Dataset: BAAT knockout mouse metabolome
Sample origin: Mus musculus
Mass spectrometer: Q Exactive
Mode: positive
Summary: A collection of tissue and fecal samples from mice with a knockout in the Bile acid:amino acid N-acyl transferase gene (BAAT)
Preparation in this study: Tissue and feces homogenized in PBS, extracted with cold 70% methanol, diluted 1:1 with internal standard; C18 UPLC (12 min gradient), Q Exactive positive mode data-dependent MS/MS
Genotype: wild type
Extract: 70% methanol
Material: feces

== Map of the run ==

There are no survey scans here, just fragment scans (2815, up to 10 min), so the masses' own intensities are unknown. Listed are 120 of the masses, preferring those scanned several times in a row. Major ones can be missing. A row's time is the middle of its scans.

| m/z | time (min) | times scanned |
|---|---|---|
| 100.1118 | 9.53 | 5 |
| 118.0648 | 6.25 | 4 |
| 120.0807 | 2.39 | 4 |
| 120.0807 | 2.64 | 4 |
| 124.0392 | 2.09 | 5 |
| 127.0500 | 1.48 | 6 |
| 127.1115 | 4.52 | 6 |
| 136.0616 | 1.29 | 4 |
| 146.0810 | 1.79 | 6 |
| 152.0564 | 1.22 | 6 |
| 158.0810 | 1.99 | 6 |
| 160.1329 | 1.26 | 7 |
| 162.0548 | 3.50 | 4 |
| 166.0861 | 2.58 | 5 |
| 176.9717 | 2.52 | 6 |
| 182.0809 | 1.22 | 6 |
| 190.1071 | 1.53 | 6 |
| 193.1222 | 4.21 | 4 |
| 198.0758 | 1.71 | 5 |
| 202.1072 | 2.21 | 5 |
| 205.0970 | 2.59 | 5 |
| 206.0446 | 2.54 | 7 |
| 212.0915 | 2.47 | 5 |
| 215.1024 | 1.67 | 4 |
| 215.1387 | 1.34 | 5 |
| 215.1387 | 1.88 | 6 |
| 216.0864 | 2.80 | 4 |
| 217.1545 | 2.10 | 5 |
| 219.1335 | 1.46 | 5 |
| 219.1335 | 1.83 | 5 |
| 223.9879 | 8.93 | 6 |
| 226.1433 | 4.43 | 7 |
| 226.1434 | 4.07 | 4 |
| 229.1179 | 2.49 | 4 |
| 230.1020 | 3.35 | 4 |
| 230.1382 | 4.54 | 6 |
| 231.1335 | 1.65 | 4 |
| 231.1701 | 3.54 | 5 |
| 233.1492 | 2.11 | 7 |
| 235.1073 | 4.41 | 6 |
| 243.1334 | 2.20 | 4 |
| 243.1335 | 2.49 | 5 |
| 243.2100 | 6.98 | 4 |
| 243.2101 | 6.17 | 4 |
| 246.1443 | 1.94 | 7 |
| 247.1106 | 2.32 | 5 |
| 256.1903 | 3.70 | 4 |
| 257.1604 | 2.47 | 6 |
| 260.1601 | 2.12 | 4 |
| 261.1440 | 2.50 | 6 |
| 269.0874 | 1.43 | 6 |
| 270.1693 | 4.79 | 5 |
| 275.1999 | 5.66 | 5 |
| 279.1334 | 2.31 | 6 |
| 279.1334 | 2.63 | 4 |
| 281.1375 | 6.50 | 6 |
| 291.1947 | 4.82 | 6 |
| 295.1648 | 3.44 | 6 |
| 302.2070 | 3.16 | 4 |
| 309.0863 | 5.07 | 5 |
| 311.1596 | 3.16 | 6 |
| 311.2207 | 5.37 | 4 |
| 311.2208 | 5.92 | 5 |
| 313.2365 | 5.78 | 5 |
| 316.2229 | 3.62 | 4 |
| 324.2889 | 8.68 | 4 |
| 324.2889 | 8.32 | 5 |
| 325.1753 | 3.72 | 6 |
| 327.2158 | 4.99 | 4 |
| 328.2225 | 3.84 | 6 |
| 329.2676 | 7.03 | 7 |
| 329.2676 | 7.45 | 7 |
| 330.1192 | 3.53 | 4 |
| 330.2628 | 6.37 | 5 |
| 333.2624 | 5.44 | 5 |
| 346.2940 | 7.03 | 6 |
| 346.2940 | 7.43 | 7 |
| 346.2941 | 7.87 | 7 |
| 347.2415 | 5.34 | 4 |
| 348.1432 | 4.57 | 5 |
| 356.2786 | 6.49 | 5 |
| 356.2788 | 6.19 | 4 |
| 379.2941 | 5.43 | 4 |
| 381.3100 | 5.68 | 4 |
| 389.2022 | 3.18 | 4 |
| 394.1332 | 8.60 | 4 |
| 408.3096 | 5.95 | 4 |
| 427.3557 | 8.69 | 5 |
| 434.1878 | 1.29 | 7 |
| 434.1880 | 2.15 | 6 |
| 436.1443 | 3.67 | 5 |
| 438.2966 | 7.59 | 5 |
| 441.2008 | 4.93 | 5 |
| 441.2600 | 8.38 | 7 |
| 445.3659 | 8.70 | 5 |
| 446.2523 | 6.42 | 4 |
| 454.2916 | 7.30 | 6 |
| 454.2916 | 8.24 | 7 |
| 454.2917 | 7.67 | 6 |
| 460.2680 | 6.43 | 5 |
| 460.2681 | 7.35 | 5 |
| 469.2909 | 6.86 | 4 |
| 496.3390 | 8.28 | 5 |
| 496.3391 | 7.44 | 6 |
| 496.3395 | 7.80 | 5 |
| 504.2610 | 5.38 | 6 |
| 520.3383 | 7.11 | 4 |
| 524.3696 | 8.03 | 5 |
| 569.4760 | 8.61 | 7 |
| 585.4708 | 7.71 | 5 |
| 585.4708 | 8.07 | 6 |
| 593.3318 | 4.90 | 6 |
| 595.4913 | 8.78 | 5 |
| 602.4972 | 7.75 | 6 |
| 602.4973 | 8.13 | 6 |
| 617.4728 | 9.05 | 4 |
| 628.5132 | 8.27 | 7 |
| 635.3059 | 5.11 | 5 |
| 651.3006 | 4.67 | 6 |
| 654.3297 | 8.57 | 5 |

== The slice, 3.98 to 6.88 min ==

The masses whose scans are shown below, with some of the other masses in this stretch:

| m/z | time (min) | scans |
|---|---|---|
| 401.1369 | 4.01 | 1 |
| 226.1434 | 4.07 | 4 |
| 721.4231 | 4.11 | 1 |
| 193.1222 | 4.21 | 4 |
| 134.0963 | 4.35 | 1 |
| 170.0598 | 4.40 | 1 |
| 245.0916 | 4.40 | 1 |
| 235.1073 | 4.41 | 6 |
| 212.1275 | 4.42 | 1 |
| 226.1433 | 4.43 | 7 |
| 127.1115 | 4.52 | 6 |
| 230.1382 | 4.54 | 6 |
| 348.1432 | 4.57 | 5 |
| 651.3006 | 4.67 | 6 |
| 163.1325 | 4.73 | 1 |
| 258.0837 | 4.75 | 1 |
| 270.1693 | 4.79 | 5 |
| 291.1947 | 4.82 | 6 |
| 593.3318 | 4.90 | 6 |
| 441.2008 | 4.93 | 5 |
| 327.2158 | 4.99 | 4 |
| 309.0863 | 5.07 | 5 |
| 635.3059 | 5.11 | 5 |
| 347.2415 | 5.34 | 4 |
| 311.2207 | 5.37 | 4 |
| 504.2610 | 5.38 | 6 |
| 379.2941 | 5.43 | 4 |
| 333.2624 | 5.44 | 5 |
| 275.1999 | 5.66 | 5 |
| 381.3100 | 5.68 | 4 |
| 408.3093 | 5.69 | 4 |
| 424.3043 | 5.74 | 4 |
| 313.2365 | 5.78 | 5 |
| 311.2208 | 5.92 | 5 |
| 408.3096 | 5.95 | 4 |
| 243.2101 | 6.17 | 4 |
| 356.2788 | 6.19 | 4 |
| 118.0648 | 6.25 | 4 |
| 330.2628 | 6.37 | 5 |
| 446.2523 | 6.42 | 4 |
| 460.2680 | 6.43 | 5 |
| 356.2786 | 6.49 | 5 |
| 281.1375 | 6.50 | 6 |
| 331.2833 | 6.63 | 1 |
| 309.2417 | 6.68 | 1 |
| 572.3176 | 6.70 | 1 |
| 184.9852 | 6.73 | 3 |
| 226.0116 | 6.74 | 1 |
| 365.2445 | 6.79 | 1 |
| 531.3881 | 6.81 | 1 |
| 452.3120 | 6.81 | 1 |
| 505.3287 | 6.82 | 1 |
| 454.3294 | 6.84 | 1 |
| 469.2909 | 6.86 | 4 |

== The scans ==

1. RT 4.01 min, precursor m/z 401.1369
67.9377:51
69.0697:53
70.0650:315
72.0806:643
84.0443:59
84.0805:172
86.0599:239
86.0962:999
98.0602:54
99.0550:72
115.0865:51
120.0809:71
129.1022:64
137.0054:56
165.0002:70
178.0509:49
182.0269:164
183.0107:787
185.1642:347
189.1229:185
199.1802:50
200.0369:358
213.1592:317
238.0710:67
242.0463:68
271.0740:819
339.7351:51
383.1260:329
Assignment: Neutral losses: H2O to 383.1260. Tentative formulas, best first: C17H25N2O7S+ 0.84. If right, neutral C17H24N2O7S, [M+H]+. Under C17H25N2O7S+: assigned ions: 383.1260 C17H23N2O6S+, 271.0740 C11H15N2O4S+, 238.0710 C11H12NO5+, 213.1592 C11H21N2O2+, 200.0369 C8H10NO3S+, 189.1229 C8H17N2O3+, 185.1642 C10H21N2O+, 183.0107 C8H7O3S+, 182.0269 C8H8NO2S+, 165.0002 C8H5O2S+, 137.0054 C7H5OS+, 129.1022 C6H13N2O+, 120.0809 C8H10N+, 115.0865 C5H11N2O+, 99.0550 C4H7N2O+, 98.0602 C5H8NO+, 86.0962 C5H12N+, 86.0599 C4H8NO+, 84.0805 C5H10N+, 84.0443 C4H6NO+, 72.0806 C4H10N+, 70.0650 C4H8N+, 69.0697 C5H9+. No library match.

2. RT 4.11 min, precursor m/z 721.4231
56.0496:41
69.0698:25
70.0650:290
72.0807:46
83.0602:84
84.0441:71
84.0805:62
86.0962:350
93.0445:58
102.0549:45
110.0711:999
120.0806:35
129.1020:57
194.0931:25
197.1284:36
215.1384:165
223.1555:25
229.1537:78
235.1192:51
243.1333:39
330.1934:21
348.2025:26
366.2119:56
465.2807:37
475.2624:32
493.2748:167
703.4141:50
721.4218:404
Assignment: Likely formula C34H56N8O9 ([M+H]+, ion C34H57N8O9+). Likely class: Polypeptides.
Peak assignments: 56.0496: C3H6N+; 70.0650: C4H8N+; 72.0807: C4H10N+; 83.0602: C4H7N2+; 84.0441: C4H6NO+; 84.0805: C5H10N+; 86.0962: C5H12N+; 93.0445: C5H5N2+; 102.0549: C4H8NO2+; 110.0711: C5H8N3+; 129.1020: C6H13N2O+; 215.1384: C10H19N2O3+; 229.1537: C11H21N2O3+; 235.1192: C11H15N4O2+; 493.2748: C23H37N6O6+; 703.4141: C34H55N8O8+ (loss of H2O); 721.4218: C34H57N8O9+ (precursor)

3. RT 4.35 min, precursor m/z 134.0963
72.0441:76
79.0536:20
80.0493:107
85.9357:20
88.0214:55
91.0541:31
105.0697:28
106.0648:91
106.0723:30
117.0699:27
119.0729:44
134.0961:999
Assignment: Ion formula C9H12N+; adduct and structure open. Possibly formed in the source.
Peak assignments: 79.0536: C6H7+ (loss of C3H5N); 80.0493: C5H6N+ (loss of C4H6); 91.0541: C7H7+ (loss of C2H5N); 105.0697: C8H9+ (loss of CH3N); 106.0648: C7H8N+ (loss of C2H4); 117.0699: C9H9+ (loss of NH3); 119.0729: C8H9N+•; 134.0961: C9H12N+ (precursor)

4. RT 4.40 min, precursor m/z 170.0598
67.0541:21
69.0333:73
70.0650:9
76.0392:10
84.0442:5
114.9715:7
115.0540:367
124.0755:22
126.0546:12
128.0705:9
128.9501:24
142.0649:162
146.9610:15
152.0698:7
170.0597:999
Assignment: Ion formula C11H8NO+; adduct and structure open.
Peak assignments: 115.0540: C9H7+ (loss of C2HNO); 142.0649: C10H8N+ (loss of CO); 170.0597: C11H8NO+ (precursor)
Candidates, with the chance of each: 6% 2H-indeno[1,2-c]pyrrol-4-one, O=C1c2ccccc2-c2c[nH]cc21 as [M+H]+; 5% Indoleacrylic acid, O=C(O)C=Cc1c[nH]c2ccccc12 as [M+H-H2O]+; 89% none of these

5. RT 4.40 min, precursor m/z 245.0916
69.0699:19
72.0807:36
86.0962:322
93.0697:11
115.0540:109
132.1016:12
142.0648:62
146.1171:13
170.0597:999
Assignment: Ion formula C13H13N2O3+; adduct and structure open.
Peak assignments: 115.0540: C9H7+ (loss of C4H6N2O3); 142.0648: C10H8N+ (loss of C3H5NO3); 170.0597: C11H8NO+ (loss of C2H5NO2)

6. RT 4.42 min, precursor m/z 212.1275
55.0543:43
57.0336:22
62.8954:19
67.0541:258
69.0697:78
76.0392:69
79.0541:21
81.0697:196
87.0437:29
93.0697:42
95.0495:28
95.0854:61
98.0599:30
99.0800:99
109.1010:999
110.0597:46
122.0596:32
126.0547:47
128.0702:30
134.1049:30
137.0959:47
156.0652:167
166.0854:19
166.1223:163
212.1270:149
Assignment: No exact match. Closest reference: FA 9:2 ([M+H]+ 155.1067), shifted by +57.0215 (+C2H3NO). Likely C11H17NO3, observed as [M+H]+. Most simply a glycine residue added, position undetermined. The scaffold is a hypothesis.
Peak assignments: 55.0543: C4H7+ (loss of C7H11NO3); 57.0336: C3H5O+ (loss of C8H13NO2); 67.0541: C5H7+ (loss of C6H11NO3); 69.0697: C5H9+ (loss of C6H9NO3); 79.0541: C6H7+ (loss of C5H11NO3); 81.0697: C6H9+ (loss of C5H9NO3); 93.0697: C7H9+ (loss of C4H9NO3); 95.0495: C6H7O+ (loss of C5H11NO2); 95.0854: C7H11+ (loss of C4H7NO3); 99.0800: C6H11O+ (loss of C5H7NO2); 109.1010: C8H13+ (loss of C3H5NO3); 128.0702: C6H10NO2+ (loss of C5H8O); 137.0959: C9H13O+ (loss of C2H5NO2); 156.0652: C7H10NO3+ (loss of C4H8); 166.0854: C9H12NO2+ (loss of C2H6O); 166.1223: C10H16NO+ (loss of CH2O2); 212.1270: C11H18NO3+ (precursor)

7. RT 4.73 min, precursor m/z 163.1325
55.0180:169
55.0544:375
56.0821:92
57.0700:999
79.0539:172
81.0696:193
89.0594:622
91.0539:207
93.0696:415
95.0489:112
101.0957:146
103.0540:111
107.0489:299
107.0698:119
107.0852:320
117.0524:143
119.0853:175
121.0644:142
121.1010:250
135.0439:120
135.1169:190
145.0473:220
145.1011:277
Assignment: Likely formula C8H18O3 ([M+H]+, ion C8H19O3+).
Peak assignments: 55.0180: C3H3O+; 55.0544: C4H7+; 57.0700: C4H9+ (loss of C4H10O3); 79.0539: C6H7+; 81.0696: C6H9+; 89.0594: C4H9O2+ (loss of C4H10O); 93.0696: C7H9+; 101.0957: C6H13O+ (loss of C2H6O2); 107.0698: C4H11O3+ (loss of C4H8)
Candidates for C8H18O3 [M+H]+, with the chance of each: 17% CC(O)CCOCCC(C)O; 83% none of these

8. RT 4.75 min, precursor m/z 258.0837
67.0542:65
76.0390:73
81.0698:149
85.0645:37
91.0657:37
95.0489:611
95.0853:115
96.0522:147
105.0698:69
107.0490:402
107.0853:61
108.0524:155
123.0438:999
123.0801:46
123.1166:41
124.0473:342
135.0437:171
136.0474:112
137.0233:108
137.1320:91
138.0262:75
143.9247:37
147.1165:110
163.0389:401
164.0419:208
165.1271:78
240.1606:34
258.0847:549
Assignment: Small ions: 123.0438 C7H7O2+, 107.0853 C8H11+, 107.0490 C7H7O+, 105.0698 C8H9+, 95.0853 C7H11+, 95.0489 C6H7O+, 81.0698 C6H9+, 76.0390 C2H6NO2+, 67.0542 C5H7+. No confident formula. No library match.

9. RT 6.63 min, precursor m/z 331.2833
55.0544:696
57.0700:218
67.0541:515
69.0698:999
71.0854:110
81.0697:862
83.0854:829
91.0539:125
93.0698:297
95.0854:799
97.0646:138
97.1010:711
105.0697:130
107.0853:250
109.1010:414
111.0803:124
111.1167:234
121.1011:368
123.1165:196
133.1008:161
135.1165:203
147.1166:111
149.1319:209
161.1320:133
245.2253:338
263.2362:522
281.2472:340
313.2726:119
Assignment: Likely formula C19H38O4 ([M+H]+, ion C19H39O4+). Likely class: Fatty Acyls.
Peak assignments: 55.0544: C4H7+; 57.0700: C4H9+; 67.0541: C5H7+; 69.0698: C5H9+; 71.0854: C5H11+; 81.0697: C6H9+; 83.0854: C6H11+; 91.0539: C7H7+; 93.0698: C7H9+; 95.0854: C7H11+; 97.0646: C6H9O+; 97.1010: C7H13+; 105.0697: C8H9+; 107.0853: C8H11+; 109.1010: C8H13+; 111.0803: C7H11O+; 111.1167: C8H15+; 121.1011: C9H13+; 123.1165: C9H15+; 133.1008: C10H13+; 135.1165: C10H15+; 147.1166: C11H15+; 149.1319: C11H17+; 161.1320: C12H17+; 245.2253: C18H29+; 263.2362: C18H31O+; 281.2472: C18H33O2+; 313.2726: C19H37O3+ (loss of H2O)
Candidates for C19H38O4 [M+H]+, with the chance of each: 18% methyl 9,18-dihydroxyoctadecanoate, COC(=O)CCCCCCCC(O)CCCCCCCCCO; 16% methyl 10,18-dihydroxyoctadecanoate, COC(=O)CCCCCCCCC(O)CCCCCCCCO; 4% methyl 9,10-dihydroxyoctadecanoate, CCCCCCCCC(O)C(O)CCCCCCCC(=O)OC; 62% none of these

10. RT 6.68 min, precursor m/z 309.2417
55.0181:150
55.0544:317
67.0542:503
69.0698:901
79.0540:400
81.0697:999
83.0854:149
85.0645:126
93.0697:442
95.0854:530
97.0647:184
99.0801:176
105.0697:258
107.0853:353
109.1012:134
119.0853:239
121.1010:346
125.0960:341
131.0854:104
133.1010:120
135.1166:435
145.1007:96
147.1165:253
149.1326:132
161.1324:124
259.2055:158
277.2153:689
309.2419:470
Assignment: Tentatively the lipid FA 18:3;O methyl ester (C19H32O3, [M+H]+).
Peak assignments: 55.0181: C3H3O+; 55.0544: C4H7+; 67.0542: C5H7+; 69.0698: C5H9+; 79.0540: C6H7+; 81.0697: C6H9+; 83.0854: C6H11+; 85.0645: C5H9O+; 93.0697: C7H9+; 95.0854: C7H11+; 97.0647: C6H9O+; 99.0801: C6H11O+; 105.0697: C8H9+; 107.0853: C8H11+; 109.1012: C8H13+; 119.0853: C9H11+ (loss of C10H22O3); 121.1010: C9H13+ (loss of C10H20O3); 125.0960: C8H13O+ (loss of C11H20O2); 131.0854: C10H11+; 133.1010: C10H13+ (loss of C9H20O3); 135.1166: C10H15+ (loss of C9H18O3); 145.1007: C11H13+; 147.1165: C11H15+ (loss of C8H18O3); 149.1326: C11H17+ (loss of C8H16O3); 161.1324: C12H17+ (loss of C7H16O3); 259.2055: C18H27O+; 277.2153: C18H29O2+ (loss of CH4O); 309.2419: C19H33O3+ (precursor)

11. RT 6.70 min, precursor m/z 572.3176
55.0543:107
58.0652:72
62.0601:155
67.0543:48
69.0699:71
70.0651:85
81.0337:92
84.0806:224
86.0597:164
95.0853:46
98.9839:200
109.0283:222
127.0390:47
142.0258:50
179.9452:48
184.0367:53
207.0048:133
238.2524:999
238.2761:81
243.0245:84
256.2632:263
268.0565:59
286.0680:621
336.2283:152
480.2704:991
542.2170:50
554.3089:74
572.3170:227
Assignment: Tentative formulas, best first: C25H51NO11P+ 0.74; C30H47NNaO8+ 0.25. If right, neutral C25H50NO11P, [M+H]+. Under C25H51NO11P+: fragment formulas: 554.3089 C25H49NO10P+, 480.2704 C22H43NO8P+, 336.2283 C16H35NO4P+, 286.0680 C8H17NO8P+, 268.0565 C8H15NO7P+, 256.2632 C16H34NO+, 238.2524 C16H32N+, 207.0048 C6H8O6P+, 184.0367 C4H11NO5P+, 142.0258 C2H9NO4P+, 127.0390 C6H7O3+, 109.0283 C6H5O2+, 98.9839 H4O4P+, 95.0853 C7H11+, 86.0597 C4H8NO+, 84.0806 C5H10N+, 81.0337 C5H5O+, 70.0651 C4H8N+, 69.0699 C5H9+, 67.0543 C5H7+, 62.0601 C2H8NO+, 58.0652 C3H8N+, 55.0543 C4H7+. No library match.

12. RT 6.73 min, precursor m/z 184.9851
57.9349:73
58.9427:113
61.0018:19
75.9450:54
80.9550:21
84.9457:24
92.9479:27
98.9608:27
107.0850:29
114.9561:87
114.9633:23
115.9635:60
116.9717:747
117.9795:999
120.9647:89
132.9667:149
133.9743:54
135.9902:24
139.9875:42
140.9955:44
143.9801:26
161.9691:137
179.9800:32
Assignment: Reads as inorganic or metal-containing ion.

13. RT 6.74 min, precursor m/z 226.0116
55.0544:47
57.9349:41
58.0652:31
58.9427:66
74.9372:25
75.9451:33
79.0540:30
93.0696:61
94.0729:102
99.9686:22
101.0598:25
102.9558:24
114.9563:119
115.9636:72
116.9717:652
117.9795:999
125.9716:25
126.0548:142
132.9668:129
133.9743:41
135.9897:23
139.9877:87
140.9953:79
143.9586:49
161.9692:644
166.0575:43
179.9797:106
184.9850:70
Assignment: Reads as inorganic or metal-containing ion.

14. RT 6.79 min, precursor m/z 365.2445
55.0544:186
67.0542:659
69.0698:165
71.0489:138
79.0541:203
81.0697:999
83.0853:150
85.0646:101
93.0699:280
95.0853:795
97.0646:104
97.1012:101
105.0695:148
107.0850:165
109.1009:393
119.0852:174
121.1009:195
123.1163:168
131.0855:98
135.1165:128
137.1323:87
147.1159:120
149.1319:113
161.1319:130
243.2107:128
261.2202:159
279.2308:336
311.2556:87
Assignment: Small ions: 161.1319 C12H17+, 149.1319 C11H17+, 147.1159 C11H15+, 137.1323 C10H17+, 135.1165 C10H15+, 131.0855 C10H11+, 123.1163 C9H15+, 121.1009 C9H13+, 119.0852 C9H11+, 109.1009 C8H13+, 107.0850 C8H11+, 105.0695 C8H9+, 97.1012 C7H13+, 97.0646 C6H9O+, 95.0853 C7H11+, 93.0699 C7H9+, 85.0646 C5H9O+, 83.0853 C6H11+, 81.0697 C6H9+, 79.0541 C6H7+, 71.0489 C4H7O+, 69.0698 C5H9+, 67.0542 C5H7+, 55.0544 C4H7+. Tentative formulas, best first: C18H38O5P+ 0.31. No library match. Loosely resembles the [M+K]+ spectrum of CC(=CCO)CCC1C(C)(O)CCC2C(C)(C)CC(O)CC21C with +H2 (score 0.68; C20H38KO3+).

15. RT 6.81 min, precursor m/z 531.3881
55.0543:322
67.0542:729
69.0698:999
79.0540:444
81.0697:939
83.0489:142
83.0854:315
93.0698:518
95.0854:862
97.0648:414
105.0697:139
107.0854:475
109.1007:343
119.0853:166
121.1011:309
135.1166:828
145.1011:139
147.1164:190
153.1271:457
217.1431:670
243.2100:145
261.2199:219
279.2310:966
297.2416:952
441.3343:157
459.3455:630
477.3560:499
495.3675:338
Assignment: Likely formula C29H54O8 ([M+H]+, ion C29H55O8+).
Peak assignments: 55.0543: C4H7+; 67.0542: C5H7+; 69.0698: C5H9+; 79.0540: C6H7+; 81.0697: C6H9+; 83.0489: C5H7O+; 83.0854: C6H11+; 93.0698: C7H9+; 95.0854: C7H11+; 97.0648: C6H9O+; 105.0697: C8H9+; 107.0854: C8H11+; 109.1007: C8H13+; 119.0853: C9H11+; 121.1011: C9H13+; 135.1166: C10H15+; 145.1011: C11H13+; 147.1164: C11H15+; 153.1271: C10H17O+; 217.1431: C11H21O4+; 243.2100: C18H27+; 261.2199: C18H29O+; 279.2310: C18H31O2+; 297.2416: C18H33O3+; 441.3343: C29H45O3+; 459.3455: C29H47O4+; 477.3560: C29H49O5+ (loss of 3 H2O); 495.3675: C29H51O6+ (loss of 2 H2O)

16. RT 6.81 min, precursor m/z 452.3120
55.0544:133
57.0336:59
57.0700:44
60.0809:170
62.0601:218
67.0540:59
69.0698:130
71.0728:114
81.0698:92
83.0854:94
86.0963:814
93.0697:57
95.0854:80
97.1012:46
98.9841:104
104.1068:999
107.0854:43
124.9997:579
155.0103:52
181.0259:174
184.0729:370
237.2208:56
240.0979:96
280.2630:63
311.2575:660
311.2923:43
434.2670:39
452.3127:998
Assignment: Tentatively the lipid LPC O-14:1 (C22H46NO6P, [M+H]+).
Peak assignments: 55.0544: C4H7+; 57.0336: C3H5O+; 57.0700: C4H9+; 60.0809: C3H10N+; 62.0601: C2H8NO+; 67.0540: C5H7+; 69.0698: C5H9+; 81.0698: C6H9+; 83.0854: C6H11+; 86.0963: C5H12N+; 93.0697: C7H9+; 95.0854: C7H11+; 97.1012: C7H13+; 98.9841: H4O4P+; 104.1068: C5H14NO+; 107.0854: C8H11+; 124.9997: C2H6O4P+; 155.0103: C3H8O5P+; 181.0259: C5H10O5P+; 184.0729: C5H15NO4P+; 237.2208: C16H29O+; 280.2630: C18H34NO+; 311.2575: C19H35O3+; 452.3127: C22H47NO6P+ (precursor)

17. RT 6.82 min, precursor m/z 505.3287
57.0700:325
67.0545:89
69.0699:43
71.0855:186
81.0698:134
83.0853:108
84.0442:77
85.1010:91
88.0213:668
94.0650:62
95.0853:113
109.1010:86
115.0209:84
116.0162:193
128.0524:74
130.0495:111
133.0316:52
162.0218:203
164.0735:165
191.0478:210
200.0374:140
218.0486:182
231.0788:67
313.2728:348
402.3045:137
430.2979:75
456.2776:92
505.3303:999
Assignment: Neutral losses: C2H5NO2 to 430.2979. Small ions: 130.0495 C5H8NO3+, 109.1010 C8H13+, 95.0853 C7H11+, 94.0650 C6H8N+, 85.1010 C6H13+, 84.0442 C4H6NO+, 83.0853 C6H11+, 81.0698 C6H9+, 71.0855 C5H11+, 69.0699 C5H9+, 67.0545 C5H7+, 57.0700 C4H9+. Tentative formulas, best first: C25H49N2O6S+ 0.30. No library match.

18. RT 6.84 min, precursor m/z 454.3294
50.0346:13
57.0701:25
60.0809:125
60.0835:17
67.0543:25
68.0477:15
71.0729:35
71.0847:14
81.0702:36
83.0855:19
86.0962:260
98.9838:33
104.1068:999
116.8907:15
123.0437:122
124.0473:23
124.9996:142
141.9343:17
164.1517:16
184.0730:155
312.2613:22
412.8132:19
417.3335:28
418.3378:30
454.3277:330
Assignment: Likely the lipid LPC O-14:0 (C22H48NO6P, [M+H]+).
Peak assignments: 60.0809: C3H10N+; 86.0962: C5H12N+; 104.1068: C5H14NO+; 123.0437: C7H7O2+; 124.9996: C2H6O4P+; 184.0730: C5H15NO4P+; 454.3277: C22H49NO6P+ (precursor)

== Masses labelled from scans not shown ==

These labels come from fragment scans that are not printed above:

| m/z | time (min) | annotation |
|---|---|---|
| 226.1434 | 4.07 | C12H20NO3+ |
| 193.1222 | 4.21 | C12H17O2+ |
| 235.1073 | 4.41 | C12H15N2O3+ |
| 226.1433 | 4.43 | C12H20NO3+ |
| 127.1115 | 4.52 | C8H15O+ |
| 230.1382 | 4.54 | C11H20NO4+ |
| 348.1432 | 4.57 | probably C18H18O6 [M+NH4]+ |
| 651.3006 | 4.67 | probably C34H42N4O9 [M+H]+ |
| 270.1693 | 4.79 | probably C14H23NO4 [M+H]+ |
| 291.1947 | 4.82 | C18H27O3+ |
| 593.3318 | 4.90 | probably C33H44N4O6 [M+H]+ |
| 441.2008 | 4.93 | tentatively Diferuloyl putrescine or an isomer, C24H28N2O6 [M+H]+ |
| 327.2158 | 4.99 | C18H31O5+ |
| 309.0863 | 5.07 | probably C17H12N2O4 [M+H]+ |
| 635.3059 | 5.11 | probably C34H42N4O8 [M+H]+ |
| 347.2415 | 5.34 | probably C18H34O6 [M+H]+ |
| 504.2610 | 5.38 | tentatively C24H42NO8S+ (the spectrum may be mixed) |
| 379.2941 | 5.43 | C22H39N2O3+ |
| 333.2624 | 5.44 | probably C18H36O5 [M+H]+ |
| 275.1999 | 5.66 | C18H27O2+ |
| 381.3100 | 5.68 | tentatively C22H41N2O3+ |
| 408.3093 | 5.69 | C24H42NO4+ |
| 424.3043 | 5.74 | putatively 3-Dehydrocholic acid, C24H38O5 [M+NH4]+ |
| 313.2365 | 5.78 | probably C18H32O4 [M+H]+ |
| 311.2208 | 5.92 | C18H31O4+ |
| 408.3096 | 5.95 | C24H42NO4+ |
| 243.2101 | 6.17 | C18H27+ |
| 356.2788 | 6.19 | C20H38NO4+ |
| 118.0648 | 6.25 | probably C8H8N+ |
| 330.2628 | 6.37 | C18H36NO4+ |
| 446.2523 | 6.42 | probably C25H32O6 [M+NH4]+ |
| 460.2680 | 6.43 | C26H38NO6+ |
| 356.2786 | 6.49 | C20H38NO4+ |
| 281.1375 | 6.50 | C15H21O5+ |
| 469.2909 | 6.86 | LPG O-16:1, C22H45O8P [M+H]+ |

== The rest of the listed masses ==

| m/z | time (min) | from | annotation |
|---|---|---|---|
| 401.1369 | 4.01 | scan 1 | unassigned |
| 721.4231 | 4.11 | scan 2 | probably C34H56N8O9 [M+H]+ |
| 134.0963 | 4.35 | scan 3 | C9H12N+ |
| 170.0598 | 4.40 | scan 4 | C11H8NO+ |
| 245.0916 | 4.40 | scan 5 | C13H13N2O3+ |
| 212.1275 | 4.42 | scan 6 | probably C11H17NO3 [M+H]+ |
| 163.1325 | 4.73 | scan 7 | probably C8H18O3 [M+H]+ |
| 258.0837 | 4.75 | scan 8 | unassigned |
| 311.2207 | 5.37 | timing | probably [M+H-2H2O]+ of the molecule that gives 347.2415 (C18H34O6) |
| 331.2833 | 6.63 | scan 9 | probably C19H38O4 [M+H]+ |
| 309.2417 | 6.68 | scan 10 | tentatively FA 18:3;O methyl ester, C19H32O3 [M+H]+ |
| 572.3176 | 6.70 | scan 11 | unassigned |
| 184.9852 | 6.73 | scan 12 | probably an inorganic or metal-containing ion |
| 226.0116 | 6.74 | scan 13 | probably an inorganic or metal-containing ion |
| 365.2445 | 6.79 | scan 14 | unassigned |
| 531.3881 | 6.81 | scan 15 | probably C29H54O8 [M+H]+ |
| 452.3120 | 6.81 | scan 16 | tentatively LPC O-14:1, C22H46NO6P [M+H]+ |
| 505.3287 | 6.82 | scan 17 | unassigned |
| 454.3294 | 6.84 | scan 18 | likely LPC O-14:0, C22H48NO6P [M+H]+ |

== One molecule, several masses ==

- At 5.34 min, 2 masses probably come from one molecule, C18H34O6: 347.2415 [M+H]+ and 311.2207 [M+H-2H2O]+.